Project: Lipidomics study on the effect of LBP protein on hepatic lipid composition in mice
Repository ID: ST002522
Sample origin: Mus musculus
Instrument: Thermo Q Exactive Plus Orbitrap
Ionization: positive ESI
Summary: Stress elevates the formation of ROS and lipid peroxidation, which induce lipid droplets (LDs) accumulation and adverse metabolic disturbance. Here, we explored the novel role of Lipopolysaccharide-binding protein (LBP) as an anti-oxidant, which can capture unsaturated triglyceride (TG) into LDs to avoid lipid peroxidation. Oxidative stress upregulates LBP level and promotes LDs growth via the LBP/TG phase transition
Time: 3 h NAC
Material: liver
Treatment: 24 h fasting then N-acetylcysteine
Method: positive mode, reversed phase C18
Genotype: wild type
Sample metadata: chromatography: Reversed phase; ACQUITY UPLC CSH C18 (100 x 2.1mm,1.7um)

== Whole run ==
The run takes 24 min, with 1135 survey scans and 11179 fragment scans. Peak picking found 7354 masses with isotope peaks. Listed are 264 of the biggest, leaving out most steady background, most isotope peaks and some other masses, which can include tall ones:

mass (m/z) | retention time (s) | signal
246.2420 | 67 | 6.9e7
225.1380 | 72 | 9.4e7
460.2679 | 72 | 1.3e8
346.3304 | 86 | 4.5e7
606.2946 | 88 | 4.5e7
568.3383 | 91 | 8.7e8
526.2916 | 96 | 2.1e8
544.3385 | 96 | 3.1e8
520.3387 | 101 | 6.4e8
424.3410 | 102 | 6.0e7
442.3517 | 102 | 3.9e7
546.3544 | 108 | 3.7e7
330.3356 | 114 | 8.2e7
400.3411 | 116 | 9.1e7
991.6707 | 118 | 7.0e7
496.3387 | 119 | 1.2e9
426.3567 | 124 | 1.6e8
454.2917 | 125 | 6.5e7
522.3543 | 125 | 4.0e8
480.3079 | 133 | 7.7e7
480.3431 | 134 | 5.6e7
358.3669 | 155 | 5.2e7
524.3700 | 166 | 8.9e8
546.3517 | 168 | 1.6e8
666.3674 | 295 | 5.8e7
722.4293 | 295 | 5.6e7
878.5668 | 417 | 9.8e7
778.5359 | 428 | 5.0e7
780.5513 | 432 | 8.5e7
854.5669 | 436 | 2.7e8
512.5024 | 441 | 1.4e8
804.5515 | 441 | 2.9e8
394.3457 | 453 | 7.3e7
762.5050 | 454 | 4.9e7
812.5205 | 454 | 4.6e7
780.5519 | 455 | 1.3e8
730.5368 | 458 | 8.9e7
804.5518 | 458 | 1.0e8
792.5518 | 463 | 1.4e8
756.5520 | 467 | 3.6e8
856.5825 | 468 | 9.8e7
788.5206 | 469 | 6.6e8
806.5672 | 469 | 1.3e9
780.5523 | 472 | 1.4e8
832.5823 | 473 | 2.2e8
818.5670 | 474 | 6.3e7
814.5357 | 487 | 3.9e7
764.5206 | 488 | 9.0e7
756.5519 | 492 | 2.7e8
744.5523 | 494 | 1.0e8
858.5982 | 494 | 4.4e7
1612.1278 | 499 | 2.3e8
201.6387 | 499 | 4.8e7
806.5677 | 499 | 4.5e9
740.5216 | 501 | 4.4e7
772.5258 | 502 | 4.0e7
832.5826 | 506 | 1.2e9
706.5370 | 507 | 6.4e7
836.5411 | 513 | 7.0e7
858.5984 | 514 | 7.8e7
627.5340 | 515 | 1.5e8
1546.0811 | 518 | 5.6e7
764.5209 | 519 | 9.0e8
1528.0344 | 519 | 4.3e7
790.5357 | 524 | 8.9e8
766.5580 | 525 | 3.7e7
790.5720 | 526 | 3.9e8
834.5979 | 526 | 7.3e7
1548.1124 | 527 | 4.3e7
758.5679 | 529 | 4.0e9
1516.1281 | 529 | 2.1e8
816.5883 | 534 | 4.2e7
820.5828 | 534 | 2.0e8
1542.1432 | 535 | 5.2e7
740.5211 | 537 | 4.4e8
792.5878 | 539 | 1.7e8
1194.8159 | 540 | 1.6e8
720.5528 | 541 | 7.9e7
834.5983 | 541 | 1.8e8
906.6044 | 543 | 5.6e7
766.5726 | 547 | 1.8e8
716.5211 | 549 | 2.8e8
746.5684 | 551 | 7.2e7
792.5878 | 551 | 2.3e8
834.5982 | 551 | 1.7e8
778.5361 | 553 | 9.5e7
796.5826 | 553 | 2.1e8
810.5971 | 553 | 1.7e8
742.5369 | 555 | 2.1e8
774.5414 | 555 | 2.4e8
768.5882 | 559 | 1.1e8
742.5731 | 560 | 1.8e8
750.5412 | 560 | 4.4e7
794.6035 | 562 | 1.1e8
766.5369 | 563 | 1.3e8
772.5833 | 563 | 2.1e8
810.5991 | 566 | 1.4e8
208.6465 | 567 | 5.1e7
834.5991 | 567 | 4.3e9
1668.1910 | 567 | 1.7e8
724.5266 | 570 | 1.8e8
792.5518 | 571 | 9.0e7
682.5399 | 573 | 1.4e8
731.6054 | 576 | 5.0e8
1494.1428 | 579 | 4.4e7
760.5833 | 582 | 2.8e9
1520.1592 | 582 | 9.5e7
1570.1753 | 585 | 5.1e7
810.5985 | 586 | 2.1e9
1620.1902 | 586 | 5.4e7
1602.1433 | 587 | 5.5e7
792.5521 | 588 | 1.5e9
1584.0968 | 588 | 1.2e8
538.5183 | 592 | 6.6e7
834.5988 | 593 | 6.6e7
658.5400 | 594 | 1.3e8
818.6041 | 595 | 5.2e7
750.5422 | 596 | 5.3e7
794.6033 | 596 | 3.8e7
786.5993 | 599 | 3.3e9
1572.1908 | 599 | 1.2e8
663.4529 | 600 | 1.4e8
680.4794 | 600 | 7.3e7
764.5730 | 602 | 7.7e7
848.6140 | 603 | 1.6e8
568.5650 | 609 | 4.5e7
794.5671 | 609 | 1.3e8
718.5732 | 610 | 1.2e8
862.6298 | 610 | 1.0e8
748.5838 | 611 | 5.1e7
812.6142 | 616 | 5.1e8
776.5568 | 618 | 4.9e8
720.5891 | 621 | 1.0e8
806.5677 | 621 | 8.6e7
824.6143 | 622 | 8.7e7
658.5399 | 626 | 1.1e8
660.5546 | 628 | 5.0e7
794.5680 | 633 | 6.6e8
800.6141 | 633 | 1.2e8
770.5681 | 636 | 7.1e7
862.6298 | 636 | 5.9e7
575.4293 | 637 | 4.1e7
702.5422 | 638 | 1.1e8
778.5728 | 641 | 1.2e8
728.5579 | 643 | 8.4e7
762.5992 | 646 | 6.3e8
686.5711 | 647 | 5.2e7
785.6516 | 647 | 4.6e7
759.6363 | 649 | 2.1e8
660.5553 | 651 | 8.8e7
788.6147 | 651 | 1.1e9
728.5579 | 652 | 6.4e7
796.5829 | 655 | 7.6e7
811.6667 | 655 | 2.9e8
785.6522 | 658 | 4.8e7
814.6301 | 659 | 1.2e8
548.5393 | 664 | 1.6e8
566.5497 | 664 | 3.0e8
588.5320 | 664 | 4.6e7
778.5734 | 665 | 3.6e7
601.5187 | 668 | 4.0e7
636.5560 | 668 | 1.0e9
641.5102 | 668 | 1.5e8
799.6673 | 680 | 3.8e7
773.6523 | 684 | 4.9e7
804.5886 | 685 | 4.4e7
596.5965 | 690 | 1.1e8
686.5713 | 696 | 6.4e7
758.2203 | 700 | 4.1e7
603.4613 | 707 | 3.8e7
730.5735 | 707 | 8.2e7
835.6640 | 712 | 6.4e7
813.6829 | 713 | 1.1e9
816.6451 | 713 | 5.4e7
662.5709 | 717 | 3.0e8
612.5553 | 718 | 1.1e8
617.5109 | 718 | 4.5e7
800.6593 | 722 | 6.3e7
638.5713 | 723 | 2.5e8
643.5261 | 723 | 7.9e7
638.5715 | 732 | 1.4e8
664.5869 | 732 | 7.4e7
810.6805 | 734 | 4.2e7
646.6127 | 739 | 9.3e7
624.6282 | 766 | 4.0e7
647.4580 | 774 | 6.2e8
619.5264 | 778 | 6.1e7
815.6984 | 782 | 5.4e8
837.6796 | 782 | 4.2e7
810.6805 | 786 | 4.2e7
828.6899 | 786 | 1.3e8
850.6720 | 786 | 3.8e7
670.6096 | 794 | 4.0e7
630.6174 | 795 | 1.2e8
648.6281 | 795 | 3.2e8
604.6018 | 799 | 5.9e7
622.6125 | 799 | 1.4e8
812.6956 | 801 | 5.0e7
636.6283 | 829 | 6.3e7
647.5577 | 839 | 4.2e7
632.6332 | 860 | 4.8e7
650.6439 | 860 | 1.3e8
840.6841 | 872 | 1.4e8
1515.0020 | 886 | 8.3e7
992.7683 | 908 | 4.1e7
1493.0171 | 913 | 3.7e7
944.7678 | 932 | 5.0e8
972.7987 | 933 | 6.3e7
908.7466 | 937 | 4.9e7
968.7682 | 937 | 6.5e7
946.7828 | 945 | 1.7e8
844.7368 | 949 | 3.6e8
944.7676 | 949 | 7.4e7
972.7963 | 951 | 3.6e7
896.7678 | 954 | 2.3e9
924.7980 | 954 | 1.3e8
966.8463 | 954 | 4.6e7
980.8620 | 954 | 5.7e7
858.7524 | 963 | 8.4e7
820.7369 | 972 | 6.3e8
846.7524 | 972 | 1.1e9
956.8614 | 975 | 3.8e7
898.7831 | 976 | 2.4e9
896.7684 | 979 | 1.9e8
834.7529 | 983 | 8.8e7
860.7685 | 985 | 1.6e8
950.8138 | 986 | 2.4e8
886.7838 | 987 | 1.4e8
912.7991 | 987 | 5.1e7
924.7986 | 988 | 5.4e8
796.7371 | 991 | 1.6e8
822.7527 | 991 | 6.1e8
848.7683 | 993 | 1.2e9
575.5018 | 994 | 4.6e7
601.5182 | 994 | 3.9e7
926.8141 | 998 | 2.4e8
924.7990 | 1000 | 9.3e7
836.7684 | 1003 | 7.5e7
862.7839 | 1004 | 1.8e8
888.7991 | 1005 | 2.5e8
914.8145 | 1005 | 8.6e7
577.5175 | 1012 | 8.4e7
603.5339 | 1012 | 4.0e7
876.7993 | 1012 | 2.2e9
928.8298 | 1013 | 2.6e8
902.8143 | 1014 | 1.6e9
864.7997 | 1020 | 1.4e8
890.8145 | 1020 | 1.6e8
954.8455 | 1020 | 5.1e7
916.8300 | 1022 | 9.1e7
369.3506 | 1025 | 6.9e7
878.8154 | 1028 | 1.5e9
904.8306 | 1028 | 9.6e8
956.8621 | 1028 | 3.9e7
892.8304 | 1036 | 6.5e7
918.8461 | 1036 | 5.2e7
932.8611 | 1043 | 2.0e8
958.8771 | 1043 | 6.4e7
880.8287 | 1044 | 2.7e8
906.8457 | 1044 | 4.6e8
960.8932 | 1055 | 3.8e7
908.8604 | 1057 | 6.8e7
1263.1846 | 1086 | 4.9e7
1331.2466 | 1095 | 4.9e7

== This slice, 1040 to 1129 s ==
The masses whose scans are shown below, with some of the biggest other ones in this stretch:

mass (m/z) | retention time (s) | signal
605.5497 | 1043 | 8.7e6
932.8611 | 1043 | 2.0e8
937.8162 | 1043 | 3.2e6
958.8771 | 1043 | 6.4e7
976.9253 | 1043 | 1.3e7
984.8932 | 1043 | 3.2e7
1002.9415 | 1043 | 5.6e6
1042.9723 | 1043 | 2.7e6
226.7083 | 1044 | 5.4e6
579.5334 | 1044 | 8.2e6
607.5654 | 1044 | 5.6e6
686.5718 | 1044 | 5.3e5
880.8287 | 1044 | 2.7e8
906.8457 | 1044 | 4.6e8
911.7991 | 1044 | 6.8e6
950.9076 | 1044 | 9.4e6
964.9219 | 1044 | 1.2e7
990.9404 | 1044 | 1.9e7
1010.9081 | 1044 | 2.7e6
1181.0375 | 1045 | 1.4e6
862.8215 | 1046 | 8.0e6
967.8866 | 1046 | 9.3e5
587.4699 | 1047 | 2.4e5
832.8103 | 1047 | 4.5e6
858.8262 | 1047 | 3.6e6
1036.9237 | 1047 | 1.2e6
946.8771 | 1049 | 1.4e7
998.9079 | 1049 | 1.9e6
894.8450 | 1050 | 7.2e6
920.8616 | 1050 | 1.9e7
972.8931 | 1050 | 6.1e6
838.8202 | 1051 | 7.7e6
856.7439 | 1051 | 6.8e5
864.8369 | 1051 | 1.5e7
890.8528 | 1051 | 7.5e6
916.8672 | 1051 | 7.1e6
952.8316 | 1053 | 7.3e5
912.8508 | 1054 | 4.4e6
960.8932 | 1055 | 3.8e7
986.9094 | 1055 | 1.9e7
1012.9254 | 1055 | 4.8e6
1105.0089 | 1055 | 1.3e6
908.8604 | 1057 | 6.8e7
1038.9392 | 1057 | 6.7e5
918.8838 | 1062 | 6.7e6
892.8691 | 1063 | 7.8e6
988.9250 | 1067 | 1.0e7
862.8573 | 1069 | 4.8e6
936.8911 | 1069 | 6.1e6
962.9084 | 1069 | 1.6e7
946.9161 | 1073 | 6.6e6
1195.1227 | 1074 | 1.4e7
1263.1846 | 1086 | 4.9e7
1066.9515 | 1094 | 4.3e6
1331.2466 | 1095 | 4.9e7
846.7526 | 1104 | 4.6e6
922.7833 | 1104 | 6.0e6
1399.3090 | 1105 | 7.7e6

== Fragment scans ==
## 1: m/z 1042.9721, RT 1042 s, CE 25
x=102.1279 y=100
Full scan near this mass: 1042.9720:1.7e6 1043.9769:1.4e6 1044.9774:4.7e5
The ion is C67H128NO6+. (p = 0.90)

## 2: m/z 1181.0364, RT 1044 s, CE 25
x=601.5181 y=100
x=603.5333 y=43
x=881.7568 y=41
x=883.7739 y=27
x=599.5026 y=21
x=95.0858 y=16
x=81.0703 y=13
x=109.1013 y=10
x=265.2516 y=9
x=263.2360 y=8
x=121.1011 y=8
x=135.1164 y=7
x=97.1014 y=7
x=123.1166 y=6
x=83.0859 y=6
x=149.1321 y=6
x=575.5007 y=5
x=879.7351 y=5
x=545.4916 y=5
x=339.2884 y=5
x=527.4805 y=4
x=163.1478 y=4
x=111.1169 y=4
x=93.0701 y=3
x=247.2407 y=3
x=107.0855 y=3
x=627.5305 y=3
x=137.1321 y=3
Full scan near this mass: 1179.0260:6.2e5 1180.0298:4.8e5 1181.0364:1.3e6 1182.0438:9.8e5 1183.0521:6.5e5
Ion C75H138NO8+, likely [M+NH4]+ of C75H134O8; structure open. Some main peaks are unassigned, so the spectrum may be mixed.

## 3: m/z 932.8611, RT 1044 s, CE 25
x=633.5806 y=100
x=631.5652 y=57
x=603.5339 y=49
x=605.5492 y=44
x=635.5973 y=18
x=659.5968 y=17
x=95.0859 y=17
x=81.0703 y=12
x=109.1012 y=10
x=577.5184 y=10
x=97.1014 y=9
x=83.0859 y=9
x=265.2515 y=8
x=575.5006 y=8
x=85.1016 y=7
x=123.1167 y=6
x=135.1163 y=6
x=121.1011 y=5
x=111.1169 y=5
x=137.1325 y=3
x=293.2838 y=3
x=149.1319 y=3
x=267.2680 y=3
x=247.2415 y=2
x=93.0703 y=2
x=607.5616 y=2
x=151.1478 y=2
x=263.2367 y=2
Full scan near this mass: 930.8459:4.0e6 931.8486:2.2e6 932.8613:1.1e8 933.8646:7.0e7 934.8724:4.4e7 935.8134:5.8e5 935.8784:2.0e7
triacylglycerol; TG 56:2; C59H110O6; [M+NH4]+.
Fragment ions:
m/z 81.0703 C6H9+
m/z 83.0859 C6H11+
m/z 85.1016 C6H13+
m/z 95.0859 C7H11+
m/z 97.1014 C7H13+
m/z 109.1012 C8H13+
m/z 111.1169 C8H15+
m/z 121.1011 C9H13+
m/z 123.1167 C9H15+
m/z 135.1163 C10H15+
m/z 577.5184 C37H69O4+
m/z 603.5339 C39H71O4+
m/z 605.5492 C39H73O4+
m/z 631.5652 C41H75O4+
m/z 633.5806 C41H77O4+
m/z 635.5973 C41H79O4+
m/z 659.5968 C43H79O4+

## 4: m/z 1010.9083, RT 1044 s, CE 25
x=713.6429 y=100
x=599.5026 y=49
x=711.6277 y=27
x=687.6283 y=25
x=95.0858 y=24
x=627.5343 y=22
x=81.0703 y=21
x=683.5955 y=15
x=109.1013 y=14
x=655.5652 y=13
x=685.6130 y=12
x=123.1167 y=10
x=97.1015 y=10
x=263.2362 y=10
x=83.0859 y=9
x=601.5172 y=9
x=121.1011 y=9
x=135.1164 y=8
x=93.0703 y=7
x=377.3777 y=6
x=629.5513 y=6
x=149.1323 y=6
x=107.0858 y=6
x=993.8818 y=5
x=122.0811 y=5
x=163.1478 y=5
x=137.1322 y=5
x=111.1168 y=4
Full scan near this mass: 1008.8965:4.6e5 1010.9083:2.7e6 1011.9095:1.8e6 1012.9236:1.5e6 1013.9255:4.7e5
Ion formula probably C63H121NNaO6+. This ion alone may not settle the call. (p = 0.75).
Fragment ions:
m/z 81.0703 C6H9+
m/z 83.0859 C6H11+
m/z 93.0703 C7H9+
m/z 95.0858 C7H11+
m/z 97.1015 C7H13+
m/z 107.0858 C8H11+
m/z 109.1013 C8H13+
m/z 111.1168 C8H15+
m/z 121.1011 C9H13+
m/z 122.0811 C4H12NO3+
m/z 123.1167 C9H15+
m/z 135.1164 C10H15+
m/z 137.1322 C10H17+
m/z 149.1323 C11H17+
m/z 163.1478 C12H19+
m/z 263.2362 C18H31O+
m/z 599.5026 C37H68NaO4+
m/z 601.5172 C37H70NaO4+
m/z 627.5343 C39H72NaO4+
m/z 655.5652 C41H76NaO4+
m/z 683.5955 C43H80NaO4+
m/z 711.6277 C45H84NaO4+
m/z 993.8818 C63H118NaO6+ loss of NH3

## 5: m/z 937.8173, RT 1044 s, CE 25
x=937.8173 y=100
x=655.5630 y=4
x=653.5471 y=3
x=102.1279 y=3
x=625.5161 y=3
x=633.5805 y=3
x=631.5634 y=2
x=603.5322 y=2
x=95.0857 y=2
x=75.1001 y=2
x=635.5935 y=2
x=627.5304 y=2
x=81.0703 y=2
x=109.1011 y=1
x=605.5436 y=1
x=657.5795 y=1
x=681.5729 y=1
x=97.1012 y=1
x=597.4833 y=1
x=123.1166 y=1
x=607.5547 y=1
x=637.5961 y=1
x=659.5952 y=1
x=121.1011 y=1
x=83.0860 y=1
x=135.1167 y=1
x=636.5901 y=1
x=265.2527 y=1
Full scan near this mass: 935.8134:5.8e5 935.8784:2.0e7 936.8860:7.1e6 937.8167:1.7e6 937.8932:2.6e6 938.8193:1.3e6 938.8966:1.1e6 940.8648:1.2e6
Comes out with scan 3, and the two masses fit one molecule, C59H110O6, as [M+NH4]+ there and [M+Na]+ here. The ion is then C59H110NaO6+.
Fragment ions:
m/z 81.0703 C6H9+
m/z 83.0860 C6H11+
m/z 95.0857 C7H11+
m/z 97.1012 C7H13+
m/z 109.1011 C8H13+
m/z 121.1011 C9H13+
m/z 123.1166 C9H15+
m/z 135.1167 C10H15+
m/z 265.2527 C18H33O+
m/z 603.5322 C37H72NaO4+
m/z 625.5161 C39H70NaO4+
m/z 631.5634 C39H76NaO4+
m/z 635.5935 C39H80NaO4+
m/z 653.5471 C41H74NaO4+
m/z 655.5630 C41H76NaO4+
m/z 657.5795 C41H78NaO4+
m/z 659.5952 C41H80NaO4+
m/z 937.8173 C59H110NaO6+ precursor

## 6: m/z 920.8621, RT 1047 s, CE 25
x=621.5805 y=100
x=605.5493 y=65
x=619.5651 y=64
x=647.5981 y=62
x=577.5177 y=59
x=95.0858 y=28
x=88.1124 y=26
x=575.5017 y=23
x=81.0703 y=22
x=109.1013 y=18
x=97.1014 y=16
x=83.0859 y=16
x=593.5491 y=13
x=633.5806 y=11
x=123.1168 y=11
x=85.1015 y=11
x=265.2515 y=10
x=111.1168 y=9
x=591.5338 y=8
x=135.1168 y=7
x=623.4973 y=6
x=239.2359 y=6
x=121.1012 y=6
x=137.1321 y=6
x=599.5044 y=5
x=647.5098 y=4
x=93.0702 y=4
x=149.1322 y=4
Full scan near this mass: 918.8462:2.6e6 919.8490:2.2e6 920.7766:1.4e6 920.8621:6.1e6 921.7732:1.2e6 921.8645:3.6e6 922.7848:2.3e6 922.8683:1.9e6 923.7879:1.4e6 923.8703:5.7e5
The ion is C58H114NO6+. (p = 0.99).
Fragment ions:
m/z 81.0703 C6H9+
m/z 83.0859 C6H11+
m/z 85.1015 C6H13+
m/z 93.0702 C7H9+
m/z 95.0858 C7H11+
m/z 97.1014 C7H13+
m/z 109.1013 C8H13+
m/z 111.1168 C8H15+
m/z 121.1012 C9H13+
m/z 123.1168 C9H15+
m/z 135.1168 C10H15+
m/z 137.1321 C10H17+
m/z 577.5177 C37H69O4+
m/z 591.5338 C38H71O4+
m/z 593.5491 C38H73O4+
m/z 605.5493 C39H73O4+
m/z 619.5651 C40H75O4+
m/z 621.5805 C40H77O4+
m/z 633.5806 C41H77O4+
m/z 647.5981 C42H79O4+

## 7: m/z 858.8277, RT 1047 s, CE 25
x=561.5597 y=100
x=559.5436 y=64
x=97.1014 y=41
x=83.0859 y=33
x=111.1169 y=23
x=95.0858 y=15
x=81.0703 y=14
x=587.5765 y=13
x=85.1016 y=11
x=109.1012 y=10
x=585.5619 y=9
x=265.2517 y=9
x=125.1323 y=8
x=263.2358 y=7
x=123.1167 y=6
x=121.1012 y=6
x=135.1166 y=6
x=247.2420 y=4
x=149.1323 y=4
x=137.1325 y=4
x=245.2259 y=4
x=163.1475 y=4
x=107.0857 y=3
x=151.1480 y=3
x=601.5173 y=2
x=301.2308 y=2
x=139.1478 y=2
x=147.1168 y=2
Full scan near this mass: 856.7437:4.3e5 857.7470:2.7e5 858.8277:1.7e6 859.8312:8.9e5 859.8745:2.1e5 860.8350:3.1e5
Level 4: C56H104O4 | [M+NH4]+.
Fragment ions:
m/z 81.0703 C6H9+
m/z 83.0859 C6H11+
m/z 85.1016 C6H13+
m/z 95.0858 C7H11+
m/z 97.1014 C7H13+
m/z 109.1012 C8H13+
m/z 111.1169 C8H15+
m/z 121.1012 C9H13+
m/z 123.1167 C9H15+
m/z 125.1323 C9H17+
m/z 135.1166 C10H15+
m/z 149.1323 C11H17+
m/z 247.2420 C18H31+
m/z 559.5436 C38H71O2+
m/z 561.5597 C38H73O2+
m/z 585.5619 C40H73O2+
m/z 587.5765 C40H75O2+

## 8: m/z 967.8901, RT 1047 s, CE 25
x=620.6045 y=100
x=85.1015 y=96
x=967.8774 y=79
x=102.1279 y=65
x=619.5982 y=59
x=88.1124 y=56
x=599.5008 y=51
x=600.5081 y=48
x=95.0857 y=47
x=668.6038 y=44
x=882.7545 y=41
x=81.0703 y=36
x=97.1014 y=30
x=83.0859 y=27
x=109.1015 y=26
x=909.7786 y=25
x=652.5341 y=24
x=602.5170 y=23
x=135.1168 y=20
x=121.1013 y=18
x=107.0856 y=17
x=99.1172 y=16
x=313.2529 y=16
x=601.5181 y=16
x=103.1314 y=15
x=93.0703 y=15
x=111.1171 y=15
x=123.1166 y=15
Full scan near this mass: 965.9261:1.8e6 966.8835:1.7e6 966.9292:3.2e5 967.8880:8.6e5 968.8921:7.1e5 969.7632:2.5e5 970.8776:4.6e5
Fragments with one fitting formula: 135.1168 C10H15+, 123.1166 C9H15+, 121.1013 C9H13+, 111.1171 C8H15+, 109.1015 C8H13+, 107.0856 C8H11+, 102.1279 C6H16N+, 99.1172 C7H15+, 97.1014 C7H13+, 95.0857 C7H11+, 93.0703 C7H9+, 88.1124 C5H14N+, 85.1015 C6H13+, 83.0859 C6H11+, 81.0703 C6H9+. No confident formula. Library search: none.

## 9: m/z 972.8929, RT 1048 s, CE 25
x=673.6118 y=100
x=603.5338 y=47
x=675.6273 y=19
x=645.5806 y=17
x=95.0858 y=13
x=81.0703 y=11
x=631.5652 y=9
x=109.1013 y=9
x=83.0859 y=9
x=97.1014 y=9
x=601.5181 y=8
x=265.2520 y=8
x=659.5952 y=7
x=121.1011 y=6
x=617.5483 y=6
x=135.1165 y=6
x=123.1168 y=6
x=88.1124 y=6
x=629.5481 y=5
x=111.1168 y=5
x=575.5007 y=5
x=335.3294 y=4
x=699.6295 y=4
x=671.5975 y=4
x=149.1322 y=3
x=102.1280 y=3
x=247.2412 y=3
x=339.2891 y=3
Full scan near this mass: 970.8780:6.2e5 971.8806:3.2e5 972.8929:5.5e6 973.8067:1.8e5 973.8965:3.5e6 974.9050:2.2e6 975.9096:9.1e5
Lipid: TG 59:3 (C62H114O6, [M+NH4]+).
Fragment ions:
m/z 81.0703 C6H9+
m/z 83.0859 C6H11+
m/z 88.1124 C5H14N+
m/z 95.0858 C7H11+
m/z 97.1014 C7H13+
m/z 109.1013 C8H13+
m/z 111.1168 C8H15+
m/z 121.1011 C9H13+
m/z 123.1168 C9H15+
m/z 135.1165 C10H15+
m/z 265.2520 C18H33O+
m/z 601.5181 C39H69O4+
m/z 603.5338 C39H71O4+
m/z 631.5652 C41H75O4+
m/z 645.5806 C42H77O4+
m/z 673.6118 C44H81O4+
m/z 675.6273 C44H83O4+

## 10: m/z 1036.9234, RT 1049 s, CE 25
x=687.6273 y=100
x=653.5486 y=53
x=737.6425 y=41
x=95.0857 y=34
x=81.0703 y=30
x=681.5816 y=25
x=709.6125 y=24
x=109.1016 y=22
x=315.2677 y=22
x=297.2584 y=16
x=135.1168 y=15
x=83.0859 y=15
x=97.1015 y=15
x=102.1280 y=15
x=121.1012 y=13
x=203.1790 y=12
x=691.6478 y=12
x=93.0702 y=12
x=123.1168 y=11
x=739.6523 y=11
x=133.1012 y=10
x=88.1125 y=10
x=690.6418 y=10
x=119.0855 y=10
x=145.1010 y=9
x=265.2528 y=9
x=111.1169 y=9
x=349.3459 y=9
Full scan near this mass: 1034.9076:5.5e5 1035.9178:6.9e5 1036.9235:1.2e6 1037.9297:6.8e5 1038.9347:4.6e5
The ion is C67H122NO6+. (p = 0.92).
Fragment ions:
m/z 81.0703 C6H9+
m/z 83.0859 C6H11+
m/z 93.0702 C7H9+
m/z 95.0857 C7H11+
m/z 97.1015 C7H13+
m/z 109.1016 C8H13+
m/z 111.1169 C8H15+
m/z 119.0855 C9H11+
m/z 121.1012 C9H13+
m/z 123.1168 C9H15+
m/z 133.1012 C10H13+
m/z 135.1168 C10H15+
m/z 145.1010 C11H13+
m/z 203.1790 C15H23+
m/z 265.2528 C18H33O+
m/z 297.2584 C22H33+
m/z 315.2677 C22H35O+
m/z 349.3459 C24H45O+
m/z 653.5486 C43H73O4+
m/z 681.5816 C45H77O4+
m/z 687.6273 C45H83O4+
m/z 690.6418 C44H84NO4+
m/z 709.6125 C47H81O4+
m/z 737.6425 C49H85O4+

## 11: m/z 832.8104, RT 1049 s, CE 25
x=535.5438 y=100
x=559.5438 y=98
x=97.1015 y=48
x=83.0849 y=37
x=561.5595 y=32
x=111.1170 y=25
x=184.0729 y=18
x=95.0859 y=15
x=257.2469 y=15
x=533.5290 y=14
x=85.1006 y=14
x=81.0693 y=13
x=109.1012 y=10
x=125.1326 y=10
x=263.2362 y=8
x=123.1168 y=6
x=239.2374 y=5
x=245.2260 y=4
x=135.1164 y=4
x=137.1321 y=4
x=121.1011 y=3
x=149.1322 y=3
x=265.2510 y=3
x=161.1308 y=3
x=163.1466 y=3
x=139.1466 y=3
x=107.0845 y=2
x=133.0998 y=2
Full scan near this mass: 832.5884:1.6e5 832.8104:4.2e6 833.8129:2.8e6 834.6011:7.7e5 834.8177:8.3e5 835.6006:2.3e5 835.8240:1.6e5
Ion C54H106NO4+, likely [M+NH4]+ of C54H102O4; structure open. (p = 0.75).
Fragment ions:
m/z 81.0693 C6H9+
m/z 83.0849 C6H11+
m/z 85.1006 C6H13+
m/z 95.0859 C7H11+
m/z 97.1015 C7H13+
m/z 109.1012 C8H13+
m/z 111.1170 C8H15+
m/z 123.1168 C9H15+
m/z 125.1326 C9H17+
m/z 239.2374 C16H31O+
m/z 245.2260 C18H29+
m/z 257.2469 C16H33O2+
m/z 263.2362 C18H31O+
m/z 533.5290 C36H69O2+
m/z 535.5438 C36H71O2+
m/z 559.5438 C38H71O2+
m/z 561.5595 C38H73O2+

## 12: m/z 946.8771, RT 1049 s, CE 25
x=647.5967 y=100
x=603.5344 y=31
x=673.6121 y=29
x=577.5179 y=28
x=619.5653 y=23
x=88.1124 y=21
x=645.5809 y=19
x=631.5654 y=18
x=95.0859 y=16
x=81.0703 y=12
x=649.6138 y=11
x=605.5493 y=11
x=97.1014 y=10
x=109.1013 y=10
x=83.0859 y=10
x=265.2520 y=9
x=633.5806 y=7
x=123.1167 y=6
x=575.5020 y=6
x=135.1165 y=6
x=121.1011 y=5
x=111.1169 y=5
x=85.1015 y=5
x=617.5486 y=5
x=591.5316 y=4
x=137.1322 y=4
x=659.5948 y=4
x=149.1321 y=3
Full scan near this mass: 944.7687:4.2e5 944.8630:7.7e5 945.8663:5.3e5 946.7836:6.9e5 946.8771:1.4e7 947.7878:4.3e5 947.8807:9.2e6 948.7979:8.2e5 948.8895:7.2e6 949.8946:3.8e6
The ion is C60H116NO6+. (p = 0.99).
Fragment ions:
m/z 81.0703 C6H9+
m/z 83.0859 C6H11+
m/z 85.1015 C6H13+
m/z 95.0859 C7H11+
m/z 97.1014 C7H13+
m/z 109.1013 C8H13+
m/z 111.1169 C8H15+
m/z 121.1011 C9H13+
m/z 123.1167 C9H15+
m/z 135.1165 C10H15+
m/z 265.2520 C18H33O+
m/z 575.5020 C37H67O4+
m/z 577.5179 C37H69O4+
m/z 603.5344 C39H71O4+
m/z 605.5493 C39H73O4+
m/z 617.5486 C40H73O4+
m/z 619.5653 C40H75O4+
m/z 631.5654 C41H75O4+
m/z 633.5806 C41H77O4+
m/z 645.5809 C42H77O4+
m/z 647.5967 C42H79O4+
m/z 649.6138 C42H81O4+
m/z 673.6121 C44H81O4+

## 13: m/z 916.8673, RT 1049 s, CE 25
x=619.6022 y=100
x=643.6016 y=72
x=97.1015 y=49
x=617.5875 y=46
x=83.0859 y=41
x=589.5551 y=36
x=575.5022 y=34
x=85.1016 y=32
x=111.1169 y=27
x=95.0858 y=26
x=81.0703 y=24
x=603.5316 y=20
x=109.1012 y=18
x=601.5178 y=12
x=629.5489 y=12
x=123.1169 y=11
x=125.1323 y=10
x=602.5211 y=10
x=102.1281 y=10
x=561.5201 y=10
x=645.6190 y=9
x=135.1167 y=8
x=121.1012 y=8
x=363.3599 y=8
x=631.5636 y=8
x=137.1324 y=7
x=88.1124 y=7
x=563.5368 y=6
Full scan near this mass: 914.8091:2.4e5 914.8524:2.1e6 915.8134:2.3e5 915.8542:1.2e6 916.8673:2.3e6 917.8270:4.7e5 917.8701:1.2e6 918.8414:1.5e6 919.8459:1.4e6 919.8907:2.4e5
The ion is C59H114NO5+. (p = 0.91).
Fragment ions:
m/z 81.0703 C6H9+
m/z 83.0859 C6H11+
m/z 85.1016 C6H13+
m/z 95.0858 C7H11+
m/z 97.1015 C7H13+
m/z 109.1012 C8H13+
m/z 111.1169 C8H15+
m/z 121.1012 C9H13+
m/z 123.1169 C9H15+
m/z 125.1323 C9H17+
m/z 135.1167 C10H15+
m/z 137.1324 C10H17+
m/z 575.5022 C37H67O4+
m/z 589.5551 C39H73O3+
m/z 617.5875 C41H77O3+
m/z 619.6022 C41H79O3+
m/z 643.6016 C43H79O3+
m/z 645.6190 C43H81O3+

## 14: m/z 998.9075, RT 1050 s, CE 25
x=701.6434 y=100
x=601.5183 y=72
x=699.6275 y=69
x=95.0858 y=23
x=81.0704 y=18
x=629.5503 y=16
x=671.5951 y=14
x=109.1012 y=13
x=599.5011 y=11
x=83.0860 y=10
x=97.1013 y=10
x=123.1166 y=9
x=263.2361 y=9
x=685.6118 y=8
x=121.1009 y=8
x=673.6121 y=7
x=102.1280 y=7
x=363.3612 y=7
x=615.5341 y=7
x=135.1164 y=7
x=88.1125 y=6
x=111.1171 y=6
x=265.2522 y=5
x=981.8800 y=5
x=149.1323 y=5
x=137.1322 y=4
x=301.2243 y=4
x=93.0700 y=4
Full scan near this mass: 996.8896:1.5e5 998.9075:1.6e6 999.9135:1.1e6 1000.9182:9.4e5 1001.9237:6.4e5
Lipid: TG 61:4 (C64H116O6, [M+NH4]+).
Fragment ions:
m/z 81.0704 C6H9+
m/z 83.0860 C6H11+
m/z 88.1125 C5H14N+
m/z 95.0858 C7H11+
m/z 97.1013 C7H13+
m/z 102.1280 C6H16N+
m/z 109.1012 C8H13+
m/z 111.1171 C8H15+
m/z 121.1009 C9H13+
m/z 123.1166 C9H15+
m/z 135.1164 C10H15+
m/z 137.1322 C10H17+
m/z 149.1323 C11H17+
m/z 265.2522 C18H33O+
m/z 363.3612 C25H47O+
m/z 601.5183 C39H69O4+
m/z 615.5341 C40H71O4+
m/z 629.5503 C41H73O4+
m/z 673.6121 C44H81O4+
m/z 685.6118 C45H81O4+
m/z 699.6275 C46H83O4+
m/z 701.6434 C46H85O4+

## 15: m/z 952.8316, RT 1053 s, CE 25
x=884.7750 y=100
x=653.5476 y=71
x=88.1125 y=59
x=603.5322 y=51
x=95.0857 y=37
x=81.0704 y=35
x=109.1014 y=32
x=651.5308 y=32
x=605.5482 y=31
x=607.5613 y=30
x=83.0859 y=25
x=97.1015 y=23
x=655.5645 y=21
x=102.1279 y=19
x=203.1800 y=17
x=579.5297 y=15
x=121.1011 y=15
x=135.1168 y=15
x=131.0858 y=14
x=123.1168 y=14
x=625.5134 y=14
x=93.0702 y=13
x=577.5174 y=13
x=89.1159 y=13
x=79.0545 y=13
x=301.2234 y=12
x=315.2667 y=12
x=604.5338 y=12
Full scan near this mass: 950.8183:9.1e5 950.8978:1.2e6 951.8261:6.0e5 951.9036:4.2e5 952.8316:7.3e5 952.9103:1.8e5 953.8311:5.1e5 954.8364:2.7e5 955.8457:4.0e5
The ion is C61H110NO6+. (p = 0.92).
Fragment ions:
m/z 79.0545 C6H7+
m/z 81.0704 C6H9+
m/z 83.0859 C6H11+
m/z 93.0702 C7H9+
m/z 95.0857 C7H11+
m/z 97.1015 C7H13+
m/z 109.1014 C8H13+
m/z 121.1011 C9H13+
m/z 123.1168 C9H15+
m/z 131.0858 C10H11+
m/z 135.1168 C10H15+
m/z 203.1800 C15H23+
m/z 655.5645 C43H75O4+
m/z 884.7750 C56H102NO6+ loss of C5H8

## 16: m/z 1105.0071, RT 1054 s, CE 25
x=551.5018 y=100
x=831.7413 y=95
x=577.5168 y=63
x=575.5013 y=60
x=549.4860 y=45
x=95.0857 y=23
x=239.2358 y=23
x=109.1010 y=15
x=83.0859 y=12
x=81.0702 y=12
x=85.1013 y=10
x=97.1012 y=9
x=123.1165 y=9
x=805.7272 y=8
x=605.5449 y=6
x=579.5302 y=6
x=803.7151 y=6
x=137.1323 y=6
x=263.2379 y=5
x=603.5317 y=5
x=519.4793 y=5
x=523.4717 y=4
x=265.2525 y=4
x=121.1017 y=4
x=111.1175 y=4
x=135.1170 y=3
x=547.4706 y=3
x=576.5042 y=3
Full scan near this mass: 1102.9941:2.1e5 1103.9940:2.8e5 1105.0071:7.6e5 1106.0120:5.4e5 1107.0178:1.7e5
The ion is C69H134NO8+. Some main peaks are unassigned, so the spectrum may be mixed.

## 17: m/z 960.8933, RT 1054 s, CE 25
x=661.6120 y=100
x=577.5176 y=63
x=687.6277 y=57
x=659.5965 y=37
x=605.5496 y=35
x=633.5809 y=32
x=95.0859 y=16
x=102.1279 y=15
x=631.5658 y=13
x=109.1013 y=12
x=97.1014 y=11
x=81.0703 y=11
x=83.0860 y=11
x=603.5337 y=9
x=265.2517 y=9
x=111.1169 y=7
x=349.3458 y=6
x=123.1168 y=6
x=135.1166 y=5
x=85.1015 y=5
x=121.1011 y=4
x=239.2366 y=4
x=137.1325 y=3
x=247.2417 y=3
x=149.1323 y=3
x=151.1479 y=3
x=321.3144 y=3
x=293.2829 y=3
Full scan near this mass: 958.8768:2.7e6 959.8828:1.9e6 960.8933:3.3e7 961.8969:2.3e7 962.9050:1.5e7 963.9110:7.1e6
The ion is C61H118NO6+. (p = 1.00).
Fragment ions:
m/z 81.0703 C6H9+
m/z 83.0860 C6H11+
m/z 85.1015 C6H13+
m/z 95.0859 C7H11+
m/z 97.1014 C7H13+
m/z 109.1013 C8H13+
m/z 111.1169 C8H15+
m/z 121.1011 C9H13+
m/z 123.1168 C9H15+
m/z 135.1166 C10H15+
m/z 239.2366 C16H31O+
m/z 349.3458 C24H45O+
m/z 577.5176 C37H69O4+
m/z 603.5337 C39H71O4+
m/z 605.5496 C39H73O4+
m/z 631.5658 C41H75O4+
m/z 633.5809 C41H77O4+
m/z 659.5965 C43H79O4+
m/z 661.6120 C43H81O4+
m/z 687.6277 C45H83O4+

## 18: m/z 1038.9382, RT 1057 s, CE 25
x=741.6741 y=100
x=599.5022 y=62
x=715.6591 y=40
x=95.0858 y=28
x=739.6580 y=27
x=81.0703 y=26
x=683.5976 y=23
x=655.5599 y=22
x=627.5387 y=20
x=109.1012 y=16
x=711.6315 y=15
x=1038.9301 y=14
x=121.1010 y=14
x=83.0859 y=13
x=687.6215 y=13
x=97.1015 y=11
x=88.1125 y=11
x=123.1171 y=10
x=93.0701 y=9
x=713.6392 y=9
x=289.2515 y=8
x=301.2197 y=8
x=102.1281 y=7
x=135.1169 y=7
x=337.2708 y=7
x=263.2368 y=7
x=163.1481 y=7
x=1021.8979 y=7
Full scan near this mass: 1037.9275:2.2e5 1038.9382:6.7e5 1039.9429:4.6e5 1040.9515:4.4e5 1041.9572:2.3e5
Ion C67H124NO6+, likely [M+NH4]+ of C67H120O6; structure open. (p = 0.96). Class: Glycerolipids.
Fragment ions:
m/z 81.0703 C6H9+
m/z 83.0859 C6H11+
m/z 93.0701 C7H9+
m/z 95.0858 C7H11+
m/z 97.1015 C7H13+
m/z 109.1012 C8H13+
m/z 121.1010 C9H13+
m/z 123.1171 C9H15+
m/z 135.1169 C10H15+
m/z 163.1481 C12H19+
m/z 263.2368 C18H31O+
m/z 599.5022 C39H67O4+
m/z 627.5387 C41H71O4+
m/z 683.5976 C45H79O4+
m/z 711.6315 C47H83O4+
m/z 715.6591 C47H87O4+
m/z 739.6580 C49H87O4+
m/z 741.6741 C49H89O4+

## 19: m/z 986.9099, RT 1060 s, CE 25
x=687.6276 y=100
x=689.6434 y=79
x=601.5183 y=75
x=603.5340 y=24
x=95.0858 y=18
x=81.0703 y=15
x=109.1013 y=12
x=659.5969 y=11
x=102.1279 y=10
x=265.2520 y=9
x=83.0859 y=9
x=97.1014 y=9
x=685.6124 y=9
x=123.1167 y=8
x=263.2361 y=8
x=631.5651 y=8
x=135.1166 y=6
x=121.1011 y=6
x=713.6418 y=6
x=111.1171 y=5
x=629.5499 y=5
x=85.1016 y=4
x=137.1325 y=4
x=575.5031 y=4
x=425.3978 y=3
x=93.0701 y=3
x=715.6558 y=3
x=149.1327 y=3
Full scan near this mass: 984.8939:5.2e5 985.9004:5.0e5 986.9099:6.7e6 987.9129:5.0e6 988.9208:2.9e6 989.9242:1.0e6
The ion is C63H120NO6+. (p = 1.00).
Fragment ions:
m/z 81.0703 C6H9+
m/z 83.0859 C6H11+
m/z 85.1016 C6H13+
m/z 95.0858 C7H11+
m/z 97.1014 C7H13+
m/z 109.1013 C8H13+
m/z 111.1171 C8H15+
m/z 121.1011 C9H13+
m/z 123.1167 C9H15+
m/z 135.1166 C10H15+
m/z 137.1325 C10H17+
m/z 265.2520 C18H33O+
m/z 601.5183 C39H69O4+
m/z 603.5340 C39H71O4+
m/z 629.5499 C41H73O4+
m/z 631.5651 C41H75O4+
m/z 659.5969 C43H79O4+
m/z 685.6124 C45H81O4+
m/z 687.6276 C45H83O4+
m/z 689.6434 C45H85O4+

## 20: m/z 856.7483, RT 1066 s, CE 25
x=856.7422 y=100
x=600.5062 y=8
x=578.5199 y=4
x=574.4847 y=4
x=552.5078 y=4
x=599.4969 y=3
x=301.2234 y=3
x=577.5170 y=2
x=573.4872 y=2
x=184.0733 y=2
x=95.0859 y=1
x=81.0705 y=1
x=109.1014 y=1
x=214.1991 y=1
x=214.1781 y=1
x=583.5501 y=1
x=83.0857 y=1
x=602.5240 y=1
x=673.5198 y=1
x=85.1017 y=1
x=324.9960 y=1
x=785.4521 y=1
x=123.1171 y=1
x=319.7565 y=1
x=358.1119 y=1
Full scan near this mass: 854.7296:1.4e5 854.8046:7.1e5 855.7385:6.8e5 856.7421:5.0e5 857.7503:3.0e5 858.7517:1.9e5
Fragments with one fitting formula: 123.1171 C9H15+, 109.1014 C8H13+, 95.0859 C7H11+, 85.1017 C6H13+, 83.0857 C6H11+, 81.0705 C6H9+. No confident formula. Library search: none.

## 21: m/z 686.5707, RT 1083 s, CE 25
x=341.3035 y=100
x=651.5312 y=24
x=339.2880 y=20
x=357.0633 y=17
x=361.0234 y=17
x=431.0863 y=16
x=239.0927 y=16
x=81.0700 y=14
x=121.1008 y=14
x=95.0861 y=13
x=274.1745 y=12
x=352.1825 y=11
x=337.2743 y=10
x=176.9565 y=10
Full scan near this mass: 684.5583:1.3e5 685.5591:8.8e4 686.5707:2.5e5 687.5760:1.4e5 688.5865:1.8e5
Ion formula probably C43H76NO5+.

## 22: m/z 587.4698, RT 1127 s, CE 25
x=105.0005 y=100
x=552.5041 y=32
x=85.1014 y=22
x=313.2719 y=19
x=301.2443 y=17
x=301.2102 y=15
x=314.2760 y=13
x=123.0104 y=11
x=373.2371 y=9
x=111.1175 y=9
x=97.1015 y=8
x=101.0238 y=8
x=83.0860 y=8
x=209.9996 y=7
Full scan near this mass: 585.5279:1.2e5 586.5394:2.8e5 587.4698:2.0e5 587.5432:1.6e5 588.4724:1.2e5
Fragments with one fitting formula: 111.1175 C8H15+, 101.0238 C4H5O3+, 97.1015 C7H13+, 85.1014 C6H13+, 83.0860 C6H11+. No confident formula. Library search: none.

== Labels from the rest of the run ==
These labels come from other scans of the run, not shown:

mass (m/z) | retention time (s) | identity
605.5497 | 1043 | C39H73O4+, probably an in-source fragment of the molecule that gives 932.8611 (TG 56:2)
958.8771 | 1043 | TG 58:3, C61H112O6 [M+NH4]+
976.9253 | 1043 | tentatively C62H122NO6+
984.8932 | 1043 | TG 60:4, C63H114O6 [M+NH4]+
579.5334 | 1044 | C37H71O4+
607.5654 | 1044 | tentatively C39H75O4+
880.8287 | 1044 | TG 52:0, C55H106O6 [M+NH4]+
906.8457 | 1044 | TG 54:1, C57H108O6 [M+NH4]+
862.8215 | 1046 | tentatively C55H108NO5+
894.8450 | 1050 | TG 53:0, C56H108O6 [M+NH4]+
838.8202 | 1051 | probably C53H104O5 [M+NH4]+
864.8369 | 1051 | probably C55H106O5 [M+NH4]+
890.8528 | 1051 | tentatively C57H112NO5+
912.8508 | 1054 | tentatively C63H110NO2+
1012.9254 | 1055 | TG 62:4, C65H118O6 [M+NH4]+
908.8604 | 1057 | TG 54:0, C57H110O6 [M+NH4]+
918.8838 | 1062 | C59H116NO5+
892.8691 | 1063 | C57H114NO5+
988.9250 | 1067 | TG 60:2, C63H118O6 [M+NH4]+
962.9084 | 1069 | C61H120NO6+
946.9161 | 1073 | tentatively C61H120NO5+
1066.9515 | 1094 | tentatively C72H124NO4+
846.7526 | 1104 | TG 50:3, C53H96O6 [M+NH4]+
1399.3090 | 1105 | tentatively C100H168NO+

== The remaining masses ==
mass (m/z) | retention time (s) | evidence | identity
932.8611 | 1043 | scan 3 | TG 56:2, C59H110O6 [M+NH4]+
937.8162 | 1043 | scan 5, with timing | probably [M+Na]+ of the molecule that gives 932.8611 (TG 56:2)
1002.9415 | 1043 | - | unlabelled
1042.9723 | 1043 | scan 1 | C67H128NO6+
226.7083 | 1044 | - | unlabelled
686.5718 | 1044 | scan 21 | tentatively C43H76NO5+
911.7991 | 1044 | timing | probably [M+Na]+ of the molecule that gives 906.8457 (TG 54:1)
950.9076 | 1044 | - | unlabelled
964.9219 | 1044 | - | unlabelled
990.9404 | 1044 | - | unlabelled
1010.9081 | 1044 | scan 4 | tentatively C63H121NNaO6+
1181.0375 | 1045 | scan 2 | probably C75H134O8 [M+NH4]+ (the spectrum may be mixed)
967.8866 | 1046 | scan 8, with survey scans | probably an isotope peak of 966.8842
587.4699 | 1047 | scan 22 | unlabelled
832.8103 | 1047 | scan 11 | probably C54H102O4 [M+NH4]+
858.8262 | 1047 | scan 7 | probably C56H104O4 [M+NH4]+
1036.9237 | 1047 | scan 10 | C67H122NO6+
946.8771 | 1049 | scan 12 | C60H116NO6+
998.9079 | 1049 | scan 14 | TG 61:4, C64H116O6 [M+NH4]+
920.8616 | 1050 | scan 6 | C58H114NO6+
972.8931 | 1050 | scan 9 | TG 59:3, C62H114O6 [M+NH4]+
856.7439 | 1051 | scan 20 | unlabelled
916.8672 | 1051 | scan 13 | C59H114NO5+
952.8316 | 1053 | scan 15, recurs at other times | C61H110NO6+ (perhaps background, or a peak's tail)
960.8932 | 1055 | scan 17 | C61H118NO6+
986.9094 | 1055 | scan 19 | C63H120NO6+
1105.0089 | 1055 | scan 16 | probably C69H134NO8+ (the spectrum may be mixed)
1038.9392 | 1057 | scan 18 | probably C67H120O6 [M+NH4]+
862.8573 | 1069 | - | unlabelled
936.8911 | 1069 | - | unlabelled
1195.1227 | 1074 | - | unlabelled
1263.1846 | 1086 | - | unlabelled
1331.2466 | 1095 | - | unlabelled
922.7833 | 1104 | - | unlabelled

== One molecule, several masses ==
- At 1043 s, 3 masses probably come from one molecule, TG 56:2 (C59H110O6): 932.8611 [M+NH4]+, 937.8162 [M+Na]+ and 605.5497 fragment.
- At 1044 s, 2 masses probably come from one molecule, TG 54:1 (C57H108O6): 906.8457 [M+NH4]+ and 911.7991 [M+Na]+.